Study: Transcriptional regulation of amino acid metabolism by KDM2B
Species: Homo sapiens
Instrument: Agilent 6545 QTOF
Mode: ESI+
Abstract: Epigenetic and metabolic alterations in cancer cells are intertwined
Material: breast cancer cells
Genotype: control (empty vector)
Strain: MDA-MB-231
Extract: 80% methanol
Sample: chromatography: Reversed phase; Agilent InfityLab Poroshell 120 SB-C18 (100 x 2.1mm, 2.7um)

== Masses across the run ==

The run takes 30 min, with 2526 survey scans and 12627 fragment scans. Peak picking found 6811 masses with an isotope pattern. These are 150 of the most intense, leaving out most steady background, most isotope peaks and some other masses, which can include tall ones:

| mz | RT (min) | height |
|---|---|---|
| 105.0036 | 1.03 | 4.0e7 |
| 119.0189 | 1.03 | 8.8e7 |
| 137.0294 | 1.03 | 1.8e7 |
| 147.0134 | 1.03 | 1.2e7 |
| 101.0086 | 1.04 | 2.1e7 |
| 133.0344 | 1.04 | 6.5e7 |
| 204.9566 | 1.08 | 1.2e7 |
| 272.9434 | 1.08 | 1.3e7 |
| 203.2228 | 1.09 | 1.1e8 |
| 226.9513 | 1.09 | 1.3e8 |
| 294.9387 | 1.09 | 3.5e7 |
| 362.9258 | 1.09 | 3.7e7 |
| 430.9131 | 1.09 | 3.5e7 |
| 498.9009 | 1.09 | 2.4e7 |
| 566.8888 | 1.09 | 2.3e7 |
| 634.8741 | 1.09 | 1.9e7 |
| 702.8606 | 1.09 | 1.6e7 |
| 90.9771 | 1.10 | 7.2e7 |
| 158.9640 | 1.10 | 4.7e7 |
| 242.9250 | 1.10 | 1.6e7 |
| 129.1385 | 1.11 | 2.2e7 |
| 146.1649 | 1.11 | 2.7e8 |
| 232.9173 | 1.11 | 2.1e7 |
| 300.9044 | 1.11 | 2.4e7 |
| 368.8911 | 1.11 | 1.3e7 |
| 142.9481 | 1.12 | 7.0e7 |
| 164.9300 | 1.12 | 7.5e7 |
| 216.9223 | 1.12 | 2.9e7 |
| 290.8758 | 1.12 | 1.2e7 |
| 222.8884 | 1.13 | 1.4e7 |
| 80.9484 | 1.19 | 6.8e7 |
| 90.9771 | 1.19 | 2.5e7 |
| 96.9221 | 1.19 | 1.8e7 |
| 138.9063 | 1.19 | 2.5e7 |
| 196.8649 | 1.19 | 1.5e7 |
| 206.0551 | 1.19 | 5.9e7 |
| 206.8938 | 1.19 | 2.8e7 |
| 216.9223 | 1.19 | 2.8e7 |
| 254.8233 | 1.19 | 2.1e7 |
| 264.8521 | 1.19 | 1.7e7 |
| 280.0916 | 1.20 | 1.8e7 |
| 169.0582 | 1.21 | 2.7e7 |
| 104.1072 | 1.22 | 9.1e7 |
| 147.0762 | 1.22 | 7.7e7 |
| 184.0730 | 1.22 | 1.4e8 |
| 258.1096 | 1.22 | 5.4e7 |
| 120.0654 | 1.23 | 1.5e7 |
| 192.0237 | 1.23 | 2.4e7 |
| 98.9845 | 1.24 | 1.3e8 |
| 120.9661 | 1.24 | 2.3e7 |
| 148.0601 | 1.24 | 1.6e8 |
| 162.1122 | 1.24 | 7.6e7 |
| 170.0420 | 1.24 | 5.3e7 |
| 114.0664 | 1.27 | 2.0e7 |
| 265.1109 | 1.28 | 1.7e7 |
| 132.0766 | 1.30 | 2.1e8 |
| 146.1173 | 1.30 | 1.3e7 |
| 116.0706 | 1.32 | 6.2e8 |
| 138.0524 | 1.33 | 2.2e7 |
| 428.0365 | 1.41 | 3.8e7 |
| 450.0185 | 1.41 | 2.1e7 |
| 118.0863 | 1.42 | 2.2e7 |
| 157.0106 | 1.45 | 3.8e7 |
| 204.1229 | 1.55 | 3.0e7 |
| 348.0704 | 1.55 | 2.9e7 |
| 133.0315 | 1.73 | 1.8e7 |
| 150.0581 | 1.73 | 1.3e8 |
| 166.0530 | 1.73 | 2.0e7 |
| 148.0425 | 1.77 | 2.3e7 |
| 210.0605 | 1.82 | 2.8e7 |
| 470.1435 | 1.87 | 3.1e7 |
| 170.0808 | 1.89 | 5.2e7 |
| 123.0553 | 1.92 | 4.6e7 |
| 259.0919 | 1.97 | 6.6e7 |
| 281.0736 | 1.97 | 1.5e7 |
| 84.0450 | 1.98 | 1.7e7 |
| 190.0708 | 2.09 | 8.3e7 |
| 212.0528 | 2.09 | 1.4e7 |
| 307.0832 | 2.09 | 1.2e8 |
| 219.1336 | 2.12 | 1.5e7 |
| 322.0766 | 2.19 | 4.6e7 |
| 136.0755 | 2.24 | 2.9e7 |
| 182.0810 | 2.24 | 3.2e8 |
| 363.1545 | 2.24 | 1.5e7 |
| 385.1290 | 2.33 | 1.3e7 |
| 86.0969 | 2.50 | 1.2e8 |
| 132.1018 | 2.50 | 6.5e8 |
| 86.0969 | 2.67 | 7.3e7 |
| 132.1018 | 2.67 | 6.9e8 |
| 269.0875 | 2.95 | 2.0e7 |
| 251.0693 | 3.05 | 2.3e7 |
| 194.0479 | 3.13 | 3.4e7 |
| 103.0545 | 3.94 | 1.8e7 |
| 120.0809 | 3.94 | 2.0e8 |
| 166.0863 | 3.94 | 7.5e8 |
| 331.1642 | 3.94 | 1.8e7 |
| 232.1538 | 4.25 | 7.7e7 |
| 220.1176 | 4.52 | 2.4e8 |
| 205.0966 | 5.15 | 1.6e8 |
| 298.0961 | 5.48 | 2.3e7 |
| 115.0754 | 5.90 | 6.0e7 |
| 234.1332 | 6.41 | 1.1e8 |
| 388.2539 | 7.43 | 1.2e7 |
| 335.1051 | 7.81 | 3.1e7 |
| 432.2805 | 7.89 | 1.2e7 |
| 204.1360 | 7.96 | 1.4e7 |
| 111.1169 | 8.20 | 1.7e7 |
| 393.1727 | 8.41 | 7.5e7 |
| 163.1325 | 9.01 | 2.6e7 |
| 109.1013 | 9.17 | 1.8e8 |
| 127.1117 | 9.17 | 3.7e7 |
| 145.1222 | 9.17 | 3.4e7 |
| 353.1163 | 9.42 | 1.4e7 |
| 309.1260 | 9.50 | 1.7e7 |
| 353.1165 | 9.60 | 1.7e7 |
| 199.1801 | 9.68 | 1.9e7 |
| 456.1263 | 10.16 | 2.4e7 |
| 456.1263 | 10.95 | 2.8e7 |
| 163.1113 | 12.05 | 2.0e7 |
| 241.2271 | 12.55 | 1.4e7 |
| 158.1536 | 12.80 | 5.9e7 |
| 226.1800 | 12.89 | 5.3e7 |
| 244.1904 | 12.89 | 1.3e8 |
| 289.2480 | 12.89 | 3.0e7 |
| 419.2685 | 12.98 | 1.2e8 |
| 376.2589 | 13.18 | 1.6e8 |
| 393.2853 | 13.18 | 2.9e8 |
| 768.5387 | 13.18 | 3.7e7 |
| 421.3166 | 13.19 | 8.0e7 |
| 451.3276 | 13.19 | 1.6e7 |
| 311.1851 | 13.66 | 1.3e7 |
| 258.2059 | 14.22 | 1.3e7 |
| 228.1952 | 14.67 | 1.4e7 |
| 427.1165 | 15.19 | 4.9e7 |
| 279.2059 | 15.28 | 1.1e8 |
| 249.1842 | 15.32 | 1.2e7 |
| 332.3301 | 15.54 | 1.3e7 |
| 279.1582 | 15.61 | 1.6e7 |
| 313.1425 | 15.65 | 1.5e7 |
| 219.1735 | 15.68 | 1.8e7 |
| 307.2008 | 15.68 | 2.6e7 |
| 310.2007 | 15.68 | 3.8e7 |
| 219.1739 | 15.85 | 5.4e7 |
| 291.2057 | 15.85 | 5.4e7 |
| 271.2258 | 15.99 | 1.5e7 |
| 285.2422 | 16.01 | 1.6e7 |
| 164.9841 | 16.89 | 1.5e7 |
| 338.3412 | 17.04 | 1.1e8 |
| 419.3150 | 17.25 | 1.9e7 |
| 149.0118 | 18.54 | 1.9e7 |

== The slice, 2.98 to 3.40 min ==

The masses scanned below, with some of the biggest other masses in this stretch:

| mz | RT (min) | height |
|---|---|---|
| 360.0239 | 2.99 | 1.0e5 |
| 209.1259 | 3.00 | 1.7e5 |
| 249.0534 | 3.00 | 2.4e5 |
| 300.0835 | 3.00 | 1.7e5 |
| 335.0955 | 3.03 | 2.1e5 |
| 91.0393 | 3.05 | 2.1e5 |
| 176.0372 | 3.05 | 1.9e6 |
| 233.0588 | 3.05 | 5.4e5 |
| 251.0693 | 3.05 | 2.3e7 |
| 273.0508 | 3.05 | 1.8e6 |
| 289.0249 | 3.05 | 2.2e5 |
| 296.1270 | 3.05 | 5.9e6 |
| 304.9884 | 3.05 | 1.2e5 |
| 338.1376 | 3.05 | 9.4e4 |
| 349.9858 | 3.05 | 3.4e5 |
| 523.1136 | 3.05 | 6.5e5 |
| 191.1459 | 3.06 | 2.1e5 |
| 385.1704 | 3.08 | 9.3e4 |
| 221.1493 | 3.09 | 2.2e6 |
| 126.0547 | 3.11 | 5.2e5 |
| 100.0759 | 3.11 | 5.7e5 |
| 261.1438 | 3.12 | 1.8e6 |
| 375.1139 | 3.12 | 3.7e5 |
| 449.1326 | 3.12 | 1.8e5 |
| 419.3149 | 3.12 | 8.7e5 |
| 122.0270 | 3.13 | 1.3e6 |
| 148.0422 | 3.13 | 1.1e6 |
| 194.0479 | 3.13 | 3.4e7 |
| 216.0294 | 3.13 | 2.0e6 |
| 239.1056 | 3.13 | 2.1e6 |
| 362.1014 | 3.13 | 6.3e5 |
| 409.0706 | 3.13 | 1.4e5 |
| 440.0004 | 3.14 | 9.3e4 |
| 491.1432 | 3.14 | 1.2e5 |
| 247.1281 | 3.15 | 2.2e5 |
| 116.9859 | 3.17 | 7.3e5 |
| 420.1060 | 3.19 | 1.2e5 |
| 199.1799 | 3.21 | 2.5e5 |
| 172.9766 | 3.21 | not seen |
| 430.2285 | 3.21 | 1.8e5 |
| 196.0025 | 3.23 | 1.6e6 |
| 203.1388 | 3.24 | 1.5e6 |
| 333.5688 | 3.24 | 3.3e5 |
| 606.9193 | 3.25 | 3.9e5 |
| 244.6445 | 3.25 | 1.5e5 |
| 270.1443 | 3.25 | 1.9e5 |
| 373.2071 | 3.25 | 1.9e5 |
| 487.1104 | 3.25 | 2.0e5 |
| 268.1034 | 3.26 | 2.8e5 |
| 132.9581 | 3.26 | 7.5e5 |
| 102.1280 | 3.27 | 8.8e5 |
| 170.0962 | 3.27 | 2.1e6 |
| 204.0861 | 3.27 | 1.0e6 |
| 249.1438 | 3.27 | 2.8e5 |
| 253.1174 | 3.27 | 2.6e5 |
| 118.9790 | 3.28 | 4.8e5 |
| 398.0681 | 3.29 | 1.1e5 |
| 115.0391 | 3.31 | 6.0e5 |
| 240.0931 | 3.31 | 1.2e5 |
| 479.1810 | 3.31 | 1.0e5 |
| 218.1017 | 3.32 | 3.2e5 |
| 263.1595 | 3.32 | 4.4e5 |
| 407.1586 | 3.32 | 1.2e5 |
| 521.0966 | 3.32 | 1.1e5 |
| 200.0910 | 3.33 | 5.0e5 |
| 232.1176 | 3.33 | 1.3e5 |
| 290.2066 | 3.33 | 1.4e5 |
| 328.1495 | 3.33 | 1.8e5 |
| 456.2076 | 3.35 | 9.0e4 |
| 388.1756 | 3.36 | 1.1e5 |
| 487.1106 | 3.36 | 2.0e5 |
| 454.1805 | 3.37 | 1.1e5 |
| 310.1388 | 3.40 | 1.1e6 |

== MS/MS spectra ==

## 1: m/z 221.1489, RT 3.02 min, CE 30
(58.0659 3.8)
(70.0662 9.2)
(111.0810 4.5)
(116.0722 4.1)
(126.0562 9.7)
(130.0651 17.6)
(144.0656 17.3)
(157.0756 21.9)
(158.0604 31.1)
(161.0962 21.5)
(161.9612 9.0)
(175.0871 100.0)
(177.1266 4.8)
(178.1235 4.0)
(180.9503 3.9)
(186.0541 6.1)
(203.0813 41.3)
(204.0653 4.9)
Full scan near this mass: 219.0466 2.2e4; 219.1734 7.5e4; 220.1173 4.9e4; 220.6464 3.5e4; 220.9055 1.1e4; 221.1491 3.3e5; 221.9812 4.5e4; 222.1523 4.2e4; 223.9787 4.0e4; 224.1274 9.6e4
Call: Best ion formula, uncertain: C9H21N2O4+. Another ion of the same compound would help confirm this. Some main peaks are unassigned, so the spectrum may be mixed.

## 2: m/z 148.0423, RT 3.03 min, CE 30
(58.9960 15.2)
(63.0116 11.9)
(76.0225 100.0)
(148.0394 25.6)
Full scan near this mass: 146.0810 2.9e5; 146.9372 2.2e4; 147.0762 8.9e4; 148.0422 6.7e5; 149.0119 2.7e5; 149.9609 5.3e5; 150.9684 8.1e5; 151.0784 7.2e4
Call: C5H10NO2S+; most likely C5H9NO2S as [M+H]+. No structure assigned. Confidence 0.83.
Fragment ions:
76.0225: C2H6NS+ (loss of C3H4O2)
58.9960: C2H3S+ (loss of C3H7NO2)
Ranked candidates for C5H9NO2S [M+H]+:
thiomorpholine-3-carboxylic acid, O=C(O)C1CSCCN1, p=14%
not listed, p=86%

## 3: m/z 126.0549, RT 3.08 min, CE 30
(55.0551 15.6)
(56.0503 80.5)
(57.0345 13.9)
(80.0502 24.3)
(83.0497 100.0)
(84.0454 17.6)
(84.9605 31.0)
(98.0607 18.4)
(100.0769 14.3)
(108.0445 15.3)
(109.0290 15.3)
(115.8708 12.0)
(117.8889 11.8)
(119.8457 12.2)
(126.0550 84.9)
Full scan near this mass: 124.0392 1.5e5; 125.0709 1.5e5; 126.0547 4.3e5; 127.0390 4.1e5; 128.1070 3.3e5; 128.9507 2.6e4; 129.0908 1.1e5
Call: C6H8NO2+; most likely C6H7NO2 as [M+H]+. No structure assigned. Confidence 0.73.
Fragment ions:
126.0550: C6H8NO2+ (precursor)
109.0290: C6H5O2+ (loss of NH3)
108.0445: C6H6NO+ (loss of H2O)
98.0607: C5H8NO+ (loss of CO)
84.0454: C4H6NO+ (loss of C2H2O)
83.0497: C5H7O+ (loss of HNCO)
80.0502: C5H6N+ (loss of CH2O2)
57.0345: C3H5O+ (loss of C3H3NO)
56.0503: C3H6N+ (loss of C3H2O2)
55.0551: C4H7+ (loss of C2HNO2)

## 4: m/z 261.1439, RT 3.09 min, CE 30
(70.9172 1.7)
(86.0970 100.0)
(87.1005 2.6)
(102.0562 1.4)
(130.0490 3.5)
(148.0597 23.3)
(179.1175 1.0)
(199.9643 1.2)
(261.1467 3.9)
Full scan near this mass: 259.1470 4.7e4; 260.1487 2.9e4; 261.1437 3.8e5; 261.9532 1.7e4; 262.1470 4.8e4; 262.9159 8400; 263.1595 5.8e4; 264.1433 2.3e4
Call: C11H21N2O5+; most likely C11H20N2O5 as [M+H]+. No structure assigned. This scan alone may not settle the call. Confidence 0.93.
Fragment ions:
261.1467: C11H21N2O5+ (precursor)
86.0970: C5H12N+
Ranked candidates for C11H20N2O5 [M+H]+:
Isoleucylglutamate, CCC(C)C(N)C(=O)NC(CCC(=O)O)C(=O)O, p=14%
Leu-Glu, CC(C)CC(N)C(=O)NC(CCC(=O)O)C(=O)O, p=7%
not listed, p=79%

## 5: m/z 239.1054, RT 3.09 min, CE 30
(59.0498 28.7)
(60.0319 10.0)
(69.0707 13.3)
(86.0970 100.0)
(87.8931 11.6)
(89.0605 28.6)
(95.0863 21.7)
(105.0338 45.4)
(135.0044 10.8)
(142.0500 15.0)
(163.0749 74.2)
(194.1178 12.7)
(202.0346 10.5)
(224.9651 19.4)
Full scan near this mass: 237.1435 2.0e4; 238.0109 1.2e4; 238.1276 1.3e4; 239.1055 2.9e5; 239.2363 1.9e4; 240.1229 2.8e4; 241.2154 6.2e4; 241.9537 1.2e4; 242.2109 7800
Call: Best ion formula, uncertain: C8H19N2O4S+. This spectrum alone may not be enough to confirm it. Confidence 0.82.
Fragment ions:
142.0500: C6H8NO3+
105.0338: C7H5O+
95.0863: C7H11+
89.0605: C4H9O2+
86.0970: C5H12N+
69.0707: C5H9+
59.0498: C3H7O+

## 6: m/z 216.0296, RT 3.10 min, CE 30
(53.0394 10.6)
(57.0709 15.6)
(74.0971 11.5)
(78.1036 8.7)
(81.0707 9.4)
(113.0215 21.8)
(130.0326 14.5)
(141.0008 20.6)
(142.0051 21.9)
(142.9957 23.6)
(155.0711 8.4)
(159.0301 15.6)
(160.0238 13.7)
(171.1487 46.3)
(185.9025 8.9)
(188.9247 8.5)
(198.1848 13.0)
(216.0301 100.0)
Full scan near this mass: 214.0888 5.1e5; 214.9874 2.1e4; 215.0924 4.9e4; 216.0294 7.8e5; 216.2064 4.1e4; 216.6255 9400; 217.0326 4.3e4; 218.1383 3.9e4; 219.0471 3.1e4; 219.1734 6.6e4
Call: Ion formula C6H11NNaO4S+; adduct and structure open. Another ion of the same compound would help confirm this.

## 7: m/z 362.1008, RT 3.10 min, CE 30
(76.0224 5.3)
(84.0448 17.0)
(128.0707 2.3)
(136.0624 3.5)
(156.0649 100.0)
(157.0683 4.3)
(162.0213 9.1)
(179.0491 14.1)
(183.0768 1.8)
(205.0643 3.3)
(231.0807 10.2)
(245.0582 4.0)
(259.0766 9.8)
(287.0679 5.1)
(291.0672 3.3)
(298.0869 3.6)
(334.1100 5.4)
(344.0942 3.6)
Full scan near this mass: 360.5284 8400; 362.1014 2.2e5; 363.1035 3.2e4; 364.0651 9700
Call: C13H20N3O7S+; most likely C13H19N3O7S as [M+H]+. No structure assigned.

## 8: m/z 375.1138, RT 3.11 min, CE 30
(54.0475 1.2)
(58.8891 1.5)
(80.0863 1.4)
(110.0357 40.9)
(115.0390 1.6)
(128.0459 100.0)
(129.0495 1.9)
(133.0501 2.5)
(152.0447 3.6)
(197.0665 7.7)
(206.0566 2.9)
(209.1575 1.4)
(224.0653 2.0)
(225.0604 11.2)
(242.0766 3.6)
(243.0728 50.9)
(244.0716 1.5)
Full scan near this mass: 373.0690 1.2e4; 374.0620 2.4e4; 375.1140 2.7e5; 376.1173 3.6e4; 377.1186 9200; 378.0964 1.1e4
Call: Likely Nc1c(C(=O)NC(CC(=O)O)C(=O)O)ncn1C1OC(CO)C(O)C1O (C13H18N4O9, [M+H]+). Confidence 0.74.
Fragment ions:
243.0728: C8H11N4O5+
225.0604: C7H13O8+
197.0665: C6H13O7+
128.0459: C4H6N3O2+
110.0357: C4H4N3O+
Ranked candidates for C13H18N4O9 [M+H]+:
Nc1c(C(=O)NC(CC(=O)O)C(=O)O)ncn1C1OC(CO)C(O)C1O, p=74%
not listed, p=26%

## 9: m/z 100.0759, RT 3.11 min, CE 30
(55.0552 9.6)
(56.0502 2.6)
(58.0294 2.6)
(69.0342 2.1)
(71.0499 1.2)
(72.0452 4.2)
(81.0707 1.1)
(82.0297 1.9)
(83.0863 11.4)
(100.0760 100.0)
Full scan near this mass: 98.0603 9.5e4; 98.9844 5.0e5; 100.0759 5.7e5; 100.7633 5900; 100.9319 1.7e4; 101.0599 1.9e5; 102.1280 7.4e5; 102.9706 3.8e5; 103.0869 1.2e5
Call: Best ion formula, uncertain: C5H10NO+. Confidence 0.85.
Fragment ions:
100.0760: C5H10NO+ (precursor)
72.0452: C3H6NO+ (loss of C2H4)
71.0499: C4H7O+ (loss of CH3N)
69.0342: C4H5O+ (loss of CH5N)
58.0294: C2H4NO+ (loss of C3H6)
56.0502: C3H6N+ (loss of C2H4O)
55.0552: C4H7+ (loss of CH3NO)

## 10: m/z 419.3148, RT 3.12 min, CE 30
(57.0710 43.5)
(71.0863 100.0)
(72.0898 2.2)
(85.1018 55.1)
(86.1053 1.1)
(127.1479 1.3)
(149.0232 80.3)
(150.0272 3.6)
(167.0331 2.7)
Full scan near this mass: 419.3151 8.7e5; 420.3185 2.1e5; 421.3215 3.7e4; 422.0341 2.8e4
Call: Small ions: 85.1018 C6H13+, 71.0863 C5H11+.

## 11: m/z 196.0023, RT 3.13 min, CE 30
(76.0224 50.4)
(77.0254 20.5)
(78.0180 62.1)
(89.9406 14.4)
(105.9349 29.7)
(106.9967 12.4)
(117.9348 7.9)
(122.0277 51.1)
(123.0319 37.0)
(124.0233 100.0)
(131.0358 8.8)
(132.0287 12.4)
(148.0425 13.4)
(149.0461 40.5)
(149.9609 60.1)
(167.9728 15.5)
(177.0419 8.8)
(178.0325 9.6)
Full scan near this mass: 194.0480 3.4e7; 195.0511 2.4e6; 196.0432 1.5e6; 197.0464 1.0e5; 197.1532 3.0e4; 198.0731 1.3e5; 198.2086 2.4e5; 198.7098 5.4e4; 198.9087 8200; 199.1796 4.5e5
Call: Reads as inorganic or metal-containing ion. This scan alone may not settle the call. Confidence 0.78.

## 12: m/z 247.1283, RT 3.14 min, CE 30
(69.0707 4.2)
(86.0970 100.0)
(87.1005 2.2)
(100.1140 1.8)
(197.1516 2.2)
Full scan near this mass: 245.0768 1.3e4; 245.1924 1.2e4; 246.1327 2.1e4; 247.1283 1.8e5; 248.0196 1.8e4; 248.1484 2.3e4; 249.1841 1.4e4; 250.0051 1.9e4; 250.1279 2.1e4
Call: C10H19N2O5+; most likely C10H18N2O5 as [M+H]+. No structure assigned. Confidence 0.83. Likely class: Carboxylic acids and derivatives.
Fragment ions:
86.0970: C5H12N+
69.0707: C5H9+
Ranked candidates for C10H18N2O5 [M+H]+:
Ile-Asp, CCC(C)C(N)C(=O)NC(CC(=O)O)C(=O)O, p=28%
Leu-Asp, CC(C)CC(N)C(=O)NC(CC(=O)O)C(=O)O, p=7%
beta-Aspartylleucine, CC(C)CC(NC(=O)CC(N)C(=O)O)C(=O)O, p=6%
not listed, p=59%

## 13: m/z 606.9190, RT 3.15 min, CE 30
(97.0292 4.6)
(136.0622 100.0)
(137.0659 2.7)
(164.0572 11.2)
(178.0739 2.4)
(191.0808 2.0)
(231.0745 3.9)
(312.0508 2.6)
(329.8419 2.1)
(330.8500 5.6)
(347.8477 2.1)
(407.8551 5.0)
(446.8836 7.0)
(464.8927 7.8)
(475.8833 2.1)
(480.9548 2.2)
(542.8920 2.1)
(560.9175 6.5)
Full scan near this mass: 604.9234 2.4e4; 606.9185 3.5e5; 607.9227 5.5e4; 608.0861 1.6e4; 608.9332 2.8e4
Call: Small ions: 164.0572 C6H6N5O+, 136.0622 C5H6N5+. Possible markers: 136.0622 (protonated adenine).

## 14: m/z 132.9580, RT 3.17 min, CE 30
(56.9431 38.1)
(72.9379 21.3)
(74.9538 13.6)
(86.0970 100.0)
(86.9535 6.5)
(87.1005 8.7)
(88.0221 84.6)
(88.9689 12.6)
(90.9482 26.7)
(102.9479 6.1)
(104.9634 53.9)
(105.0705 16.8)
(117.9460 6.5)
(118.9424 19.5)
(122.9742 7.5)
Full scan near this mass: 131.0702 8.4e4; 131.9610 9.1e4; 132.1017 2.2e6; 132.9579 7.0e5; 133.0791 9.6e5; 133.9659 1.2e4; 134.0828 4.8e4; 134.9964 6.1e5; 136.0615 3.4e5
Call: Reads as inorganic or metal-containing ion. Confidence 0.80. The spectrum may be mixed.

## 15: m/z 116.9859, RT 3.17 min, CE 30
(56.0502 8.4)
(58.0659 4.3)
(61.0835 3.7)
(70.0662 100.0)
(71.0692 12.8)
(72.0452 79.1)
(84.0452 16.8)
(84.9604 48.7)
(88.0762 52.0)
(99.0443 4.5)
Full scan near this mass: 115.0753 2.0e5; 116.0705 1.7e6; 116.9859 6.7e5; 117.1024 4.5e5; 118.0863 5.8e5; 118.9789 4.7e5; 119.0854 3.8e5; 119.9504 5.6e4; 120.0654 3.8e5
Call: Precursor loses CH4O to 84.9604.

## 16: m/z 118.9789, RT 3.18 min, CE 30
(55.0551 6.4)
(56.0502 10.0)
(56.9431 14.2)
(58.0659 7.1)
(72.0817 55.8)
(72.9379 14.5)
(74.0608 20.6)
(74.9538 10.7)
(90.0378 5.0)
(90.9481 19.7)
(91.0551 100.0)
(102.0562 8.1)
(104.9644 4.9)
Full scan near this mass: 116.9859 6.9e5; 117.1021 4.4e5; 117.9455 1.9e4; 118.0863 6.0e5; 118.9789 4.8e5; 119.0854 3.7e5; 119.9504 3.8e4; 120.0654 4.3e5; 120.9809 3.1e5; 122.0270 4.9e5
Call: Reads as inorganic or metal-containing ion. This scan alone may not settle the call. Confidence 0.78.

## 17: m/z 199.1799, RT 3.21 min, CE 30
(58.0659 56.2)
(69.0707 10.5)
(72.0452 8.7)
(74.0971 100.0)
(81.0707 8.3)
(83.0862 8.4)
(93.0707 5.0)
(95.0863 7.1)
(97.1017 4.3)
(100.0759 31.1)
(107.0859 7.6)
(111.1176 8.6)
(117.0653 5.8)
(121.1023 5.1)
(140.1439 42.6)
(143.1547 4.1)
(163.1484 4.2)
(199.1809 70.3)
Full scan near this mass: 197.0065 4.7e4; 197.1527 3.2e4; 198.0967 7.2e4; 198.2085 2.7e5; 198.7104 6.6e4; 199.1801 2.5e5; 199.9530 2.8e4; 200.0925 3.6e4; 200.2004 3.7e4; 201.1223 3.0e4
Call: Best ion formula, uncertain: C11H23N2O+. Confidence 0.82.
Fragment ions:
199.1809: C11H23N2O+ (precursor)
143.1547: C8H19N2+ (loss of C3H4O)
140.1439: C9H18N+ (loss of C2H5NO)
121.1023: C9H13+
111.1176: C8H15+ (loss of C3H8N2O)
107.0859: C8H11+
100.0759: C5H10NO+ (loss of C6H13N)
97.1017: C7H13+
95.0863: C7H11+
93.0707: C7H9+
83.0862: C6H11+
81.0707: C6H9+
74.0971: C4H12N+
72.0452: C3H6NO+
69.0707: C5H9+
58.0659: C3H8N+

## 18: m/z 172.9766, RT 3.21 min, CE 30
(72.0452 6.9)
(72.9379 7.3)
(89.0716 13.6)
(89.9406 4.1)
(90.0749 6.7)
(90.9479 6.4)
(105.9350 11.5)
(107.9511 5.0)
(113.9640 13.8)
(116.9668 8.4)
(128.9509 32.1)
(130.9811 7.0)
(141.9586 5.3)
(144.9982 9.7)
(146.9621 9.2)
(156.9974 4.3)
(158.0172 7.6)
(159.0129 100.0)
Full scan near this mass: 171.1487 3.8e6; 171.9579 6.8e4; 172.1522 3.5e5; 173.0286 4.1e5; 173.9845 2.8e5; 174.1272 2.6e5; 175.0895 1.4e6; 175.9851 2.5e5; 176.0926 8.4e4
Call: Reads as inorganic or metal-containing ion. Confidence 0.80.

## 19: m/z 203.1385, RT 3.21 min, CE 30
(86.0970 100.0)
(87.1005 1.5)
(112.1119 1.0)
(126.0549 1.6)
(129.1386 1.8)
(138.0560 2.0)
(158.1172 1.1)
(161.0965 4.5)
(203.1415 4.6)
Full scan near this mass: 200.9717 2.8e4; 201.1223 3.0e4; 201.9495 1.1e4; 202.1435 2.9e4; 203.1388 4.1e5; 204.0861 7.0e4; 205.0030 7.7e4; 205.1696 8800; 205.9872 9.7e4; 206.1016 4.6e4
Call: C9H19N2O3+; most likely C9H18N2O3 as [M+H]+. No structure assigned. Confidence 0.87. Likely class: Carboxylic acids and derivatives.
Fragment ions:
203.1415: C9H19N2O3+ (precursor)
86.0970: C5H12N+

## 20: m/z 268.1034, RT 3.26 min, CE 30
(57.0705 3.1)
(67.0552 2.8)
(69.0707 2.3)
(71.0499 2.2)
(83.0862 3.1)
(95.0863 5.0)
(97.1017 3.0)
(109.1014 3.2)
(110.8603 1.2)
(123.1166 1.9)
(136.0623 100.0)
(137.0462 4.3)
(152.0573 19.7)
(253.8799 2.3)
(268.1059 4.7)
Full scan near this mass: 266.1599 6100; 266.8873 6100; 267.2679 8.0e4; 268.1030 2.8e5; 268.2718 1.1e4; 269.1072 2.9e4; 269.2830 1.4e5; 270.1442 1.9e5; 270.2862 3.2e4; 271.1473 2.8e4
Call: [M+H]+ of C10H13N5O4; probably Adenosine, Nc1ncnc2c1ncn2C1OC(CO)C(O)C1O or a near isomer. Confidence 0.78.
Fragment ions:
268.1059: C10H14N5O4+ (precursor)
152.0573: C5H6N5O+
137.0462: C5H5N4O+
136.0623: C5H6N5+
95.0863: C7H11+
Ranked candidates for C10H13N5O4 [M+H]+:
Adenosine, Nc1ncnc2c1ncn2C1OC(CO)C(O)C1O, p=39%
not listed, p=61%

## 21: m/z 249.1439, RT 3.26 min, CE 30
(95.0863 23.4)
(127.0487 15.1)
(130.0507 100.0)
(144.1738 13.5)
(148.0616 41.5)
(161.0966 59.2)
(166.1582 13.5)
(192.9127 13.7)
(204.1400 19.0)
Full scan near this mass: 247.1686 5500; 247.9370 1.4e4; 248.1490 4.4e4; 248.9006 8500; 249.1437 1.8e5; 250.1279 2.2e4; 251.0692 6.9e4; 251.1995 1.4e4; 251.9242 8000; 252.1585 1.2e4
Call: Small ions: 130.0507 C5H8NO3+, 95.0863 C7H11+.

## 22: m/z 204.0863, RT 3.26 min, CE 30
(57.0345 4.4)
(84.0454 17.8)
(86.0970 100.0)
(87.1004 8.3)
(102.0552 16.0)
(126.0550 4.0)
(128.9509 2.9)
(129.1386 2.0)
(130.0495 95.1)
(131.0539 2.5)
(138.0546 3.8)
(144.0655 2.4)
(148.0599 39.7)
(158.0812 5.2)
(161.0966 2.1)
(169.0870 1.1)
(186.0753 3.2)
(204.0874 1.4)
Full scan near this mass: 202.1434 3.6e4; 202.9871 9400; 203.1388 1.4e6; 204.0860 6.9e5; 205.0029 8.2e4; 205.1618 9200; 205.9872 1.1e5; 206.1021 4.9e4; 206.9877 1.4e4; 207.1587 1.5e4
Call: Tentatively 2-(propanoylamino)pentanedioic acid, CCC(=O)NC(CCC(=O)O)C(=O)O (C8H13NO5, [M+H]+). Confidence 0.55. Likely class: Carboxylic acids and derivatives. This scan alone may not settle the call.
Fragment ions:
204.0874: C8H14NO5+ (precursor)
158.0812: C7H12NO3+ (loss of CH2O2)
130.0495: C5H8NO3+ (loss of C3H6O2)
126.0550: C6H8NO2+ (loss of C2H6O3)
102.0552: C4H8NO2+
86.0970: C5H12N+
84.0454: C4H6NO+
57.0345: C3H5O+
Ranked candidates for C8H13NO5 [M+H]+:
2-(propanoylamino)pentanedioic acid, CCC(=O)NC(CCC(=O)O)C(=O)O, p=55%
2-amino-3-(2-oxobutanoyloxy)butanoic acid, CCC(=O)C(=O)OC(C)C(N)C(=O)O, p=4%
not listed, p=41%

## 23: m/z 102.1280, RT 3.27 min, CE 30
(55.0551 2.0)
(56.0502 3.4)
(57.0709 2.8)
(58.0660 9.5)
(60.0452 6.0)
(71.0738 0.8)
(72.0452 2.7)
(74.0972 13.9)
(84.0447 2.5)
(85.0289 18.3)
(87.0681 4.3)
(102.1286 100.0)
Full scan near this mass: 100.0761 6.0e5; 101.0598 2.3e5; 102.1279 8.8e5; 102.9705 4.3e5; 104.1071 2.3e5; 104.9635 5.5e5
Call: C6H16N+; most likely C6H15N as [M+H]+. No structure assigned.

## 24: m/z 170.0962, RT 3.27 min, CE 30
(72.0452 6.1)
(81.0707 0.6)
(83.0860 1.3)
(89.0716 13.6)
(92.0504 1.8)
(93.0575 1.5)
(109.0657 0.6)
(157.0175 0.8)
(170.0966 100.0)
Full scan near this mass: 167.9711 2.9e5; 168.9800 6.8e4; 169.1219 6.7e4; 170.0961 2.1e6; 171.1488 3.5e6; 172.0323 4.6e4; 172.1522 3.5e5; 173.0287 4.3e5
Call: Ion formula C12H12N+; adduct and structure open.

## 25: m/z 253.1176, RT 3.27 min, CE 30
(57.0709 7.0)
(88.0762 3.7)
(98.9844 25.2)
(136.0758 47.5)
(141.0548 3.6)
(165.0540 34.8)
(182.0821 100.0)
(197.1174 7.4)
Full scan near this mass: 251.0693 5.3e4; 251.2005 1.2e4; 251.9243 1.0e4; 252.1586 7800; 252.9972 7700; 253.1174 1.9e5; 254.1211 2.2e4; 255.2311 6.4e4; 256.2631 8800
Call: Tentatively CC(N)C(=O)NC(Cc1ccc(O)cc1)C(=O)O or a related isomer (C12H16N2O4, [M+H]+). Confidence 0.66. Likely class: Carboxylic acids and derivatives.
Fragment ions:
197.1174: C11H17O3+ (loss of CN2O)
182.0821: C9H12NO3+ (loss of C3H5NO)
136.0758: C8H10NO+
57.0709: C4H9+

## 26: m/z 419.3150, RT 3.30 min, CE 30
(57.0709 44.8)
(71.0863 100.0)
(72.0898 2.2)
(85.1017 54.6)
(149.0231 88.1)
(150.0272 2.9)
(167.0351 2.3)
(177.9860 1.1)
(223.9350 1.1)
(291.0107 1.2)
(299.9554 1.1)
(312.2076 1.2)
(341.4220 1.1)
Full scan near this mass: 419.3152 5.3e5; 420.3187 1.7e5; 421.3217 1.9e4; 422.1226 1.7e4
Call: Small ions: 85.1017 C6H13+, 71.0863 C5H11+.

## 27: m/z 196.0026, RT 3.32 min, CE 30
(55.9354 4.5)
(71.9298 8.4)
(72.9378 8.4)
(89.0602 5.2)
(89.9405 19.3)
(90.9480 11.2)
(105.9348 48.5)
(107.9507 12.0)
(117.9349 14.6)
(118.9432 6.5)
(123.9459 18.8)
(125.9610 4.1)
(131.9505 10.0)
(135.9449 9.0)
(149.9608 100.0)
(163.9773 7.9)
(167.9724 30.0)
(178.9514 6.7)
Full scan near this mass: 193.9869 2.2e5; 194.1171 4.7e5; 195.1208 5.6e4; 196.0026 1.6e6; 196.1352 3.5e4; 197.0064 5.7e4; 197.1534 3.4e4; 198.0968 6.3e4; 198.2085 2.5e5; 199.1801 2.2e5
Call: Reads as inorganic or metal-containing ion. Confidence 0.80.

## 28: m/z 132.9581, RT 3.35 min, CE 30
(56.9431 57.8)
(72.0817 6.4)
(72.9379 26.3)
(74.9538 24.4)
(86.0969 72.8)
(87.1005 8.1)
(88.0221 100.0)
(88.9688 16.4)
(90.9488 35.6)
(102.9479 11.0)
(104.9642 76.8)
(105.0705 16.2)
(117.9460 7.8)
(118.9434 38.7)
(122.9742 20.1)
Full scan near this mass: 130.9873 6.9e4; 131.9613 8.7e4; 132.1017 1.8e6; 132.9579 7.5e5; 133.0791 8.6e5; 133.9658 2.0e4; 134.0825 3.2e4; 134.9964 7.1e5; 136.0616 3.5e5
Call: Reads as inorganic or metal-containing ion. Confidence 0.80. The spectrum may be mixed.

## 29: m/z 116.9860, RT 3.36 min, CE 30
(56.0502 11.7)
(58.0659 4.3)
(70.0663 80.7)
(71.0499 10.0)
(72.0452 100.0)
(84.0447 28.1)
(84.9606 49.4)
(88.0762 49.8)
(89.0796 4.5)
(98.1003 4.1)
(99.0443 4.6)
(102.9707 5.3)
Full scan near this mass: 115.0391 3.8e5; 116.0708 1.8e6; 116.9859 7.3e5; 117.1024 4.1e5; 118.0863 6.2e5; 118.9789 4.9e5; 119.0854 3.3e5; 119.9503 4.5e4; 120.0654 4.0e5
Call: Precursor loses CH4O to 84.9606.

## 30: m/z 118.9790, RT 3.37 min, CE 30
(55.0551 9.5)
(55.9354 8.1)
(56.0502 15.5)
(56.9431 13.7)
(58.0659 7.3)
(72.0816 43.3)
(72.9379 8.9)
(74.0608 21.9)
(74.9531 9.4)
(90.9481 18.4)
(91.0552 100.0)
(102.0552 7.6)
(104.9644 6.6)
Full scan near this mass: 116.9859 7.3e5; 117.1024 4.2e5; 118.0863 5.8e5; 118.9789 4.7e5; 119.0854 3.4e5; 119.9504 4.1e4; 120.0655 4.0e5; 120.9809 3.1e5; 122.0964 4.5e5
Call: Reads as inorganic or metal-containing ion. This scan alone may not settle the call. Confidence 0.78.

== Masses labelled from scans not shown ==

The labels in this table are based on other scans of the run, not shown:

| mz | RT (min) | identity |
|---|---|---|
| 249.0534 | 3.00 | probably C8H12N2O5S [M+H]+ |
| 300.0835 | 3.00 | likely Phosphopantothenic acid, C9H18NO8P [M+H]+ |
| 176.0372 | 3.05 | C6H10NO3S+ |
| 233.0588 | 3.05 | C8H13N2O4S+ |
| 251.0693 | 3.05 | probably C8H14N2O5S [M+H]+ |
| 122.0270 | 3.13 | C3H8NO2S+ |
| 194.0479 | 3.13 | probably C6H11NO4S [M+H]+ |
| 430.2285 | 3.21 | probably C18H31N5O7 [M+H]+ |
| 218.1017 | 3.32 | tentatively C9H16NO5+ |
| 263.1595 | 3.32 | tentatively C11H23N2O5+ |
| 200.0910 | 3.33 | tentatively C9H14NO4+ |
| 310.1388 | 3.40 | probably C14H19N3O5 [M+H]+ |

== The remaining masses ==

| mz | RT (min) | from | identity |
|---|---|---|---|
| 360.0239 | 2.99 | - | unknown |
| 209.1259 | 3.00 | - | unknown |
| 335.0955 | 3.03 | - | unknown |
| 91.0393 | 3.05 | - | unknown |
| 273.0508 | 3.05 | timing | probably [M+Na]+ of the molecule that gives 251.0693 (C8H14N2O5S) |
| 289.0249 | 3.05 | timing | probably [M+K]+ of the molecule that gives 251.0693 (C8H14N2O5S) |
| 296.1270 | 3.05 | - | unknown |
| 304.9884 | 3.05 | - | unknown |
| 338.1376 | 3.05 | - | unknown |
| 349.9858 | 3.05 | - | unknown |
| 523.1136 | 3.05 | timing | probably [2M+Na]+ of the molecule that gives 251.0693 (C8H14N2O5S) |
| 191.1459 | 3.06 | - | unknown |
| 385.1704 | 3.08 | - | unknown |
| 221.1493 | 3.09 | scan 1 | tentatively C9H21N2O4+ (the spectrum may be mixed) |
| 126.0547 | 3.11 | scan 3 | probably C6H7NO2 [M+H]+ |
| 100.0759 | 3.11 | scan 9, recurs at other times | tentatively C5H10NO+ (perhaps background, or a peak's tail) |
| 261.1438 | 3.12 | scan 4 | probably C11H20N2O5 [M+H]+ |
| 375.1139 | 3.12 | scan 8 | likely Nc1c(C(=O)NC(CC(=O)O)C(=O)O)ncn1C1OC(CO)C(O)C1O, C13H18N4O9 [M+H]+ |
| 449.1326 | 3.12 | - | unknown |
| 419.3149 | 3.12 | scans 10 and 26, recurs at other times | unknown (perhaps background, or a peak's tail) |
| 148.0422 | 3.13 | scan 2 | probably C5H9NO2S [M+H]+ |
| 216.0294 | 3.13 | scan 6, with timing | probably [M+Na]+ of the molecule that gives 194.0479 (C6H11NO4S) |
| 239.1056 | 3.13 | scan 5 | tentatively C8H19N2O4S+ |
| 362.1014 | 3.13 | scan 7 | probably C13H19N3O7S [M+H]+ |
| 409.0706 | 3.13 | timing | probably [2M+Na]+ of the molecule that gives 194.0479 (C6H11NO4S) |
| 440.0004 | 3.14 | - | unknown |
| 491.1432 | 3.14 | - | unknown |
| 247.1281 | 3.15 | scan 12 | probably C10H18N2O5 [M+H]+ |
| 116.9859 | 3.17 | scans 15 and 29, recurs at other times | unknown (perhaps background, or a peak's tail) |
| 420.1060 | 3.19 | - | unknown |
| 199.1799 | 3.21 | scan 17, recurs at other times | tentatively C11H23N2O+ (perhaps background, or a peak's tail) |
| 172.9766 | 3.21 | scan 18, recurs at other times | probably an inorganic or metal-containing ion (not in the survey scan, so doubtful) (perhaps background, or a peak's tail) |
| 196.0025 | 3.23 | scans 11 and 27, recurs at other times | probably an inorganic or metal-containing ion (perhaps background, or a peak's tail) |
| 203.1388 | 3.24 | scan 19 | probably C9H18N2O3 [M+H]+ |
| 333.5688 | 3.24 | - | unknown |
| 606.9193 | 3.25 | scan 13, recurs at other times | unknown (perhaps background, or a peak's tail) |
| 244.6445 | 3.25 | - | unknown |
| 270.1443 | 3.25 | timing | probably [M+NH4]+ of the molecule that gives 253.1174 (tentatively CC(N)C(=O)NC(Cc1ccc(O)cc1)C(=O)O or an isomer) |
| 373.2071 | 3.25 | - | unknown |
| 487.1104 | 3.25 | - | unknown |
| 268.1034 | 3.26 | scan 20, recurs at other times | likely Adenosine or an isomer, C10H13N5O4 [M+H]+ (perhaps background, or a peak's tail) |
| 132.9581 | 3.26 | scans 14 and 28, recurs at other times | probably an inorganic or metal-containing ion (perhaps background, or a peak's tail) |
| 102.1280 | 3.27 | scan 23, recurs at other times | probably C6H15N [M+H]+ (perhaps background, or a peak's tail) |
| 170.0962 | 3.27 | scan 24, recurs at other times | probably C12H12N+ (perhaps background, or a peak's tail) |
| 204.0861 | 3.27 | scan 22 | tentatively 2-(propanoylamino)pentanedioic acid, C8H13NO5 [M+H]+ |
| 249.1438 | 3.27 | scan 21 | unknown |
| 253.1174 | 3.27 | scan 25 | tentatively CC(N)C(=O)NC(Cc1ccc(O)cc1)C(=O)O or an isomer, C12H16N2O4 [M+H]+ |
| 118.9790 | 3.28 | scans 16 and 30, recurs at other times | probably an inorganic or metal-containing ion (perhaps background, or a peak's tail) |
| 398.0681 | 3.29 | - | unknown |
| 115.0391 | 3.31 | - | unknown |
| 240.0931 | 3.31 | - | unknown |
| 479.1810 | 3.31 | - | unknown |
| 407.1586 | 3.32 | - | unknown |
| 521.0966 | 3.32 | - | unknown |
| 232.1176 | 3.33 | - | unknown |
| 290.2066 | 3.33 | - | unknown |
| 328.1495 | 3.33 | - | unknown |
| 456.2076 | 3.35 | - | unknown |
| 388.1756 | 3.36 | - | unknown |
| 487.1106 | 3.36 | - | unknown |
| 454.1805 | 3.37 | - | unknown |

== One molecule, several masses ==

- At 3.05 min, 4 masses probably come from one molecule, C8H14N2O5S: 251.0693 [M+H]+, 273.0508 [M+Na]+, 289.0249 [M+K]+ and 523.1136 [2M+Na]+.
- At 3.13 min, 3 masses probably come from one molecule, C6H11NO4S: 194.0479 [M+H]+, 216.0294 [M+Na]+ and 409.0706 [2M+Na]+.
- At 3.27 min, 2 masses probably come from one molecule, tentatively CC(N)C(=O)NC(Cc1ccc(O)cc1)C(=O)O or an isomer (C12H16N2O4): 253.1174 [M+H]+ and 270.1443 [M+NH4]+.